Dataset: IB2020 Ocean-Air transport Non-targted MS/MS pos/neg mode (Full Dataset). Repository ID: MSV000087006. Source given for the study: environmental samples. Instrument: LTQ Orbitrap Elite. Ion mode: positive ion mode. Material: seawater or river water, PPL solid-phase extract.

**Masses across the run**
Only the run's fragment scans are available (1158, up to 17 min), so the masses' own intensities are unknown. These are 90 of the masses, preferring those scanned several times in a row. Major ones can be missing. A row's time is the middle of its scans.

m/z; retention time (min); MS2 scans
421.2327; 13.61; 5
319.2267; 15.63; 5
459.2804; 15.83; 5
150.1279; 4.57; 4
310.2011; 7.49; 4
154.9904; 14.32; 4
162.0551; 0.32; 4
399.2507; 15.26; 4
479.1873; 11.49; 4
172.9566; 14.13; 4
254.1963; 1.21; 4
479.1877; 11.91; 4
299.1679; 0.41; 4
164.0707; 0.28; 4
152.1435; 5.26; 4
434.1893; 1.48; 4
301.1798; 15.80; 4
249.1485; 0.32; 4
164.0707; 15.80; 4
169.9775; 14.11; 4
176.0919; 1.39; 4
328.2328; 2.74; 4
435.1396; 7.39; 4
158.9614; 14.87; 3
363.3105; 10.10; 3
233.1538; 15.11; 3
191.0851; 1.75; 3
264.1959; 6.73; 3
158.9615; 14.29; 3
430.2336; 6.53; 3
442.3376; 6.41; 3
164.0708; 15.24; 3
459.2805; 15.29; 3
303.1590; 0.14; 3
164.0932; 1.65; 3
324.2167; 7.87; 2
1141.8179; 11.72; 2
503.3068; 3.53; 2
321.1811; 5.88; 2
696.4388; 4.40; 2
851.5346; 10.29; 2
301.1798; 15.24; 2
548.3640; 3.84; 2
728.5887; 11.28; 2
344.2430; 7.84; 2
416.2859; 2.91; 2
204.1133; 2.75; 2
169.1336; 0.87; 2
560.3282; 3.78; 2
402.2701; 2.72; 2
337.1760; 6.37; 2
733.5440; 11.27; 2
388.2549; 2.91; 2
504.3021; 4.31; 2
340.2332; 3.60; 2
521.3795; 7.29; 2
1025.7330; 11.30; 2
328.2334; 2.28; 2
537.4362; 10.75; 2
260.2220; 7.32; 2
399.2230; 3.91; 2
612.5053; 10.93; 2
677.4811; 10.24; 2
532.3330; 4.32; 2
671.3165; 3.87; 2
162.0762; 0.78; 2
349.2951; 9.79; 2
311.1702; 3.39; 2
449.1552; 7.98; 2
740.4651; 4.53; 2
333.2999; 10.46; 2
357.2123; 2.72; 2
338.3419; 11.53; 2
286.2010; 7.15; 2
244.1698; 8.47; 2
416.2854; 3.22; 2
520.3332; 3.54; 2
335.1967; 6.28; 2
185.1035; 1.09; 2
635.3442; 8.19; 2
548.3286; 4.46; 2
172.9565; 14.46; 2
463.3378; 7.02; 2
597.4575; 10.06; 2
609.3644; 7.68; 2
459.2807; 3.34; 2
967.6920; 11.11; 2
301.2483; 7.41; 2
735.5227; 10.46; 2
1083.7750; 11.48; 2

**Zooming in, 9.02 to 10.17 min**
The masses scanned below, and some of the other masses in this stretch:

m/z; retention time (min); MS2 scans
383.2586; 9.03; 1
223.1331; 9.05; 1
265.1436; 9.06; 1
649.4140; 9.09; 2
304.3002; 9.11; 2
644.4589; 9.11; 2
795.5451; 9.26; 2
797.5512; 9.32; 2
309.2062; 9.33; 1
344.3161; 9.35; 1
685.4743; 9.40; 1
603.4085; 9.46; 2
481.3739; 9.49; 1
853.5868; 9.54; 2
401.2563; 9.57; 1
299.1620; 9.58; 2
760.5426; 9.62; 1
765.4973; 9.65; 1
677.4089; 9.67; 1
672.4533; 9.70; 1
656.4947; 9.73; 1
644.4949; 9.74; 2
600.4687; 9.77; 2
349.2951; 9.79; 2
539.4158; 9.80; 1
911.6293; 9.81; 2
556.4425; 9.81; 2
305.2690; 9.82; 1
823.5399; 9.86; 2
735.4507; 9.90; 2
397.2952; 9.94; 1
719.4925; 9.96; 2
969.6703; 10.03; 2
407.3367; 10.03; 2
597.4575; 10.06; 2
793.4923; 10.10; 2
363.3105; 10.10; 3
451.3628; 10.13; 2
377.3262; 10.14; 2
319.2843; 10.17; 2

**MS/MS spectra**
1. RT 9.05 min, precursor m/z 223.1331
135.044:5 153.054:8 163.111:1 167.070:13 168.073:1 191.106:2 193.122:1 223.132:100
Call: Assigned product ions: 191.106 C12H15O2+, 167.070 C9H11O3+, 153.054 C8H9O3+, 135.044 C8H7O2+. Ion formula C13H19O3+; adduct and structure open. Confidence 0.99.

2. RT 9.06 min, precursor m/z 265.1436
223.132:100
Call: Ion formula C15H21O4+; adduct and structure open. Confidence 1.00.

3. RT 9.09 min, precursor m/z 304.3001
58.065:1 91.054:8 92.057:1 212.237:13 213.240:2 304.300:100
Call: Fragment formulas: 212.237 C14H30N+, 91.054 C7H7+, 58.065 C3H8N+. Benzododecinium, CCCCCCCCCCCC[N+](C)(C)Cc1ccccc1 or a close isomer (C21H38N, [M]+). Confidence 0.93. Class: Benzene and substituted derivatives.

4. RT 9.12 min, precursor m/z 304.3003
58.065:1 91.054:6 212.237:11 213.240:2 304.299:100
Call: Fragments: 212.237 C14H30N+, 91.054 C7H7+, 58.065 C3H8N+. Benzododecinium, CCCCCCCCCCCC[N+](C)(C)Cc1ccccc1 or a close isomer (C21H38N, [M]+). Confidence 0.96. Class: Benzene and substituted derivatives.

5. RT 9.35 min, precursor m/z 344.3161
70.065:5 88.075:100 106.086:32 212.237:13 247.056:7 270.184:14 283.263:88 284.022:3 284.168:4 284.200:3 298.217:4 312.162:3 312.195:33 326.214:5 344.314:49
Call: Fragment formulas: 283.263 C18H35O2+, 212.237 C14H30N+, 106.086 C4H12NO2+, 88.075 C4H10NO+. Ion C20H42NO3+, likely [M+H]+ of C20H41NO3; structure open. Confidence 0.93. Class: Fatty Acyls.
Ranked candidates for C20H41NO3 [M+H]+:
N,N-bis(2-hydroxyethyl)hexadecanamide, CCCCCCCCCCCCCCCC(=O)N(CCO)CCO, p=0.45
2-(2-hydroxyethylamino)ethyl hexadecanoate, CCCCCCCCCCCCCCCC(=O)OCCNCCO (in silico), p=0.05
not listed, p=0.50

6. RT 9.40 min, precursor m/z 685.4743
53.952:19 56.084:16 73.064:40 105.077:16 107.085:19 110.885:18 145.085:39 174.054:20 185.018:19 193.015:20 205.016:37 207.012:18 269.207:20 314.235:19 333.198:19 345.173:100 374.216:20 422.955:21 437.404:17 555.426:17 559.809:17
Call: Small ions: 107.085 C8H11+, 73.064 C4H9O+.

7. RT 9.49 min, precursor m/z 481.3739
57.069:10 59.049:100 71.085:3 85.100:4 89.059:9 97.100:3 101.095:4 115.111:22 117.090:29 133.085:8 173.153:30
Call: Fragments: 173.153 C10H21O2+, 117.090 C6H13O2+, 59.049 C3H7O+. Ion formula C25H53O8+; adduct and structure open. Confidence 0.99.

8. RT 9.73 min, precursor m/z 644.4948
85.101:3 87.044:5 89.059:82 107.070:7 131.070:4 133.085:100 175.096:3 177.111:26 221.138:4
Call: Assigned ions: 221.138 C10H21O5+, 177.111 C8H17O4+, 133.085 C6H13O3+, 107.070 C4H11O3+, 89.059 C4H9O2+, 87.044 C4H7O2+. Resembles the [M+NH4]+ spectrum of Polidocanol (CCCCCCCCCCCCOCCOCCOCCOCCOCCOCCOCCOCCOCCO, m/z 600.4681); the precursor differs by +C2H4O. Likely C32H66O11, observed as [M+NH4]+. The link is tentative.

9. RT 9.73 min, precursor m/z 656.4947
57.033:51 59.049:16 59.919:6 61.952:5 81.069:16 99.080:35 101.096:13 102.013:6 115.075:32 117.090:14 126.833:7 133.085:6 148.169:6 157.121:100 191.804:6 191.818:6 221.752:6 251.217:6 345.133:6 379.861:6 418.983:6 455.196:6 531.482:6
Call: Ion C33H70NO11+, likely [M+NH4]+ of C33H66O11; structure open. Confidence 0.92. Class: Organooxygen compounds.
Ranked candidates for C33H66O11 [M+NH4]+:
C=CCOCC(C)OCC(C)OCC(C)OCC(C)OCC(C)OCC(C)OCC(C)OCC(C)OCC(C)OCC(C)O (in silico), p=0.10
C=CCOC(C)COC(C)COC(C)COC(C)COC(C)COC(C)COC(C)COC(C)COC(C)COC(C)CO (in silico), p=0.08
CCC(C)(C)C(=O)OCC(C)OCC(C)OCC(C)OCC(C)OCC(C)OCC(C)OCC(C)OCC(C)OCC(C)O, p=0.03
C=CCOCCCOCCCOCCCOCCCOCCCOCCCOCCCOCCCOCCCOCC(C)O, p=0.03
not listed, p=0.76

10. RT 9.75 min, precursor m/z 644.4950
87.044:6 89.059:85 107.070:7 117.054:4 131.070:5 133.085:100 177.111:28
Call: Fragments: 133.085 C6H13O3+, 89.059 C4H9O2+. Ion C32H70NO11+, likely [M+NH4]+ of C32H66O11; structure open. Confidence 0.89. Class: Organooxygen compounds.
Ranked candidates for C32H66O11 [M+NH4]+:
CCCCCCCCCCCCOCCOCCOCCOCCOCCOCCOCCOCCOCCOCCO, p=0.37
CC(C)CC(C)CC(CC(C)C)OCCOCCOCCOCCOCCOCCOCCOCCOCCOCCO, p=0.06
CCCCCCCCCCC(C)OCCOCCOCCOCCOCCOCCOCCOCCOCCOCCO (in silico), p=0.04
not listed, p=0.53

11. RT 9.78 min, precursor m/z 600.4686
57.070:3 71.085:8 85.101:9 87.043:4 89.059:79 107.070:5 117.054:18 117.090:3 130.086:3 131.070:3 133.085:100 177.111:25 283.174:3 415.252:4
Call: Peaks explained: 177.111 C8H17O4+, 133.085 C6H13O3+, 89.059 C4H9O2+. C30H62O10, [M+NH4]+: Polidocanol or an isomer (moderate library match). CCCCCCCCCCCCOCCOCCOCCOCCOCCOCCOCCOCCOCCO Chain isomers are possible. (Organic oxygen compounds / Organooxygen compounds)

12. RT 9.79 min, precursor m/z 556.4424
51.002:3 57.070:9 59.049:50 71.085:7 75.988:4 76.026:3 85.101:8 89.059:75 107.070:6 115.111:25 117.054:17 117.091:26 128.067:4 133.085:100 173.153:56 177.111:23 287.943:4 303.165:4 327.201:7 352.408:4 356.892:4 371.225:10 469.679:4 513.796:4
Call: Fragment formulas: 133.085 C6H13O3+, 89.059 C4H9O2+. Ion C28H62NO9+, likely [M+NH4]+ of C28H58O9; structure open. Confidence 0.95. Class: Organooxygen compounds.

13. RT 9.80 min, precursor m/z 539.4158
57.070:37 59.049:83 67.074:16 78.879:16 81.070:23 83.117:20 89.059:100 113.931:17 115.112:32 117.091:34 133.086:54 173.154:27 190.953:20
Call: Elutes with scan 12, and together they fit one molecule, C28H58O9, as [M+NH4]+ there and [M+H]+ here. So this ion is probably C28H59O9+.

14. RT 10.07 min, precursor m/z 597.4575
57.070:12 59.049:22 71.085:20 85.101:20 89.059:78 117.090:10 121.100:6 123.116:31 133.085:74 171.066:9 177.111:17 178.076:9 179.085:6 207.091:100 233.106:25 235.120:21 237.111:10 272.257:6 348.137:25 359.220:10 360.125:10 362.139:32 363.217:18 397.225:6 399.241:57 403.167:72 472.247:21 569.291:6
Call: Fragments: 133.085 C6H13O3+, 123.116 C9H15+, 89.059 C4H9O2+, 85.101 C6H13+, 71.085 C5H11+, 59.049 C3H7O+. Ion formula probably C31H65O10+.

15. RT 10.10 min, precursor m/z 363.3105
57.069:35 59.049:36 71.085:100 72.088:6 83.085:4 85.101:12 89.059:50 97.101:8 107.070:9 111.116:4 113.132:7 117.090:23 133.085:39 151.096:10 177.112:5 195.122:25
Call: Fragment formulas: 71.085 C5H11+, 59.049 C3H7O+, 57.069 C4H9+. Ion C20H43O5+, likely [M+H]+ of C20H42O5; structure open. Confidence 0.99. Class: Organooxygen compounds.
Ranked candidates for C20H42O5 [M+H]+:
CCCCC(CC)COCC(C)OCC(C)OCC(C)OCC(C)O, p=0.17
CCCCCCCCOCC(C)OCC(C)OCC(C)OCC(C)O, p=0.14
3,6,9,12-Tetraoxatetracosan-1-ol, CCCCCCCCCCCCOCCOCCOCCOCCO, p=0.07
2-[2-[2-(2-octoxypropoxy)propoxy]propoxy]propan-1-ol, CCCCCCCCOC(C)COC(C)COC(C)COC(C)CO, p=0.04
CCCCC(CC)COC(C)COC(C)COC(C)COC(C)CO, p=0.03
not listed, p=0.55

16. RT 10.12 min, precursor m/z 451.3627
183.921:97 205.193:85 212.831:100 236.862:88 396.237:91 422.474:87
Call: Ion formula C24H51O7+; adduct and structure open. This scan alone may not settle the call.

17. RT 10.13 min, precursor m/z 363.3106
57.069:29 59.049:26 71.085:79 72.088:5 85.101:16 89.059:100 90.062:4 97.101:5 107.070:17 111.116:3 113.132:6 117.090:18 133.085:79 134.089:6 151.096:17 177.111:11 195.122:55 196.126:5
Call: Fragment formulas: 195.122 C8H19O5+, 117.090 C6H13O2+, 71.085 C5H11+, 57.069 C4H9+. Level 3: C20H42O5 | [M+H]+ | 3,6,9,12-Tetraoxatetracosan-1-ol or isomer | CCCCCCCCCCCCOCCOCCOCCOCCO Chain isomers are possible.

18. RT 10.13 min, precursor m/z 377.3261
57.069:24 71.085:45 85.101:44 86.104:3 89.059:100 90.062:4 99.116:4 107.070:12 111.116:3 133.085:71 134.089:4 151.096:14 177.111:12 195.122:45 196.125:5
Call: Assigned ions: 195.122 C8H19O5+, 85.101 C6H13+, 71.085 C5H11+, 57.069 C4H9+. [M+H]+ of C21H44O5; a weak lead is 2-[2-[2-(2-tridecoxyethoxy)ethoxy]ethoxy]ethanol, CCCCCCCCCCCCCOCCOCCOCCOCCO or something close to it. Confidence 0.58. Class: Organooxygen compounds.

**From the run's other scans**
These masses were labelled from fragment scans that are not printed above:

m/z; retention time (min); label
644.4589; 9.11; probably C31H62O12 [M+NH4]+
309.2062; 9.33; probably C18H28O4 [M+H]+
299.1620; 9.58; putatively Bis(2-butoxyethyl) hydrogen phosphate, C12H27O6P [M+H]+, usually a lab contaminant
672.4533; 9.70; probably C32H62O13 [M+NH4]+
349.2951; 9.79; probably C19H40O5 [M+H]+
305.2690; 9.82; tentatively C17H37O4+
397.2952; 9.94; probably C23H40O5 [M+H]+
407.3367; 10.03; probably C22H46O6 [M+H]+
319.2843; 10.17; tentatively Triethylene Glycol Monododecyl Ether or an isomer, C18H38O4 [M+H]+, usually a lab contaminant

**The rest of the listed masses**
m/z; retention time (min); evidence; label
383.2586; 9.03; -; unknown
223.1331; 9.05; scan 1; C13H19O3+
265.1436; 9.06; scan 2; C15H21O4+
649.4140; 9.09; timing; probably [M+Na]+ of the molecule that gives 644.4589 (C31H62O12)
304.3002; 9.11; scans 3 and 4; Benzododecinium or an isomer, C21H38N [M]+, usually a lab contaminant
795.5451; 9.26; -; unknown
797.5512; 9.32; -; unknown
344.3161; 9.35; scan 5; probably C20H41NO3 [M+H]+
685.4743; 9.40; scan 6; unknown
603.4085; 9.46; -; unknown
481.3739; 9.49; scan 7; C25H53O8+
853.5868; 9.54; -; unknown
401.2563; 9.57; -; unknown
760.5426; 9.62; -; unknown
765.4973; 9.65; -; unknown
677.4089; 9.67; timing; probably [M+Na]+ of the molecule that gives 672.4533 (C32H62O13)
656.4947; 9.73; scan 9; probably C33H66O11 [M+NH4]+
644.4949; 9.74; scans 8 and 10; probably C32H66O11 [M+NH4]+
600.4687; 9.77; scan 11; tentatively Polidocanol or an isomer, C30H62O10 [M+NH4]+, usually a lab contaminant
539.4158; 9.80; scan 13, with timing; probably [M+H]+ of the molecule that gives 556.4425 (C28H58O9)
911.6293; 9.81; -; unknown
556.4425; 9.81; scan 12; probably C28H58O9 [M+NH4]+
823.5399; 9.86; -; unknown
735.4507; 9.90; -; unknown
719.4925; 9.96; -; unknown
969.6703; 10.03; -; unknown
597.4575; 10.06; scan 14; tentatively C31H65O10+
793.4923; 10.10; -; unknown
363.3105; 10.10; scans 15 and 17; tentatively 3,6,9,12-Tetraoxatetracosan-1-ol or an isomer, C20H42O5 [M+H]+, usually a lab contaminant
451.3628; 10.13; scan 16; probably C24H51O7+
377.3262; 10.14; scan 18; tentatively 2-[2-[2-(2-tridecoxyethoxy)ethoxy]ethoxy]ethanol or an isomer, C21H44O5 [M+H]+, usually a lab contaminant

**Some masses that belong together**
- At 9.11 min, 2 masses probably come from one molecule, C31H62O12: 644.4589 [M+NH4]+ and 649.4140 [M+Na]+.
- At 9.70 min, 2 masses probably come from one molecule, C32H62O13: 672.4533 [M+NH4]+ and 677.4089 [M+Na]+.
- At 9.81 min, 2 masses probably come from one molecule, C28H58O9: 556.4425 [M+NH4]+ and 539.4158 [M+H]+.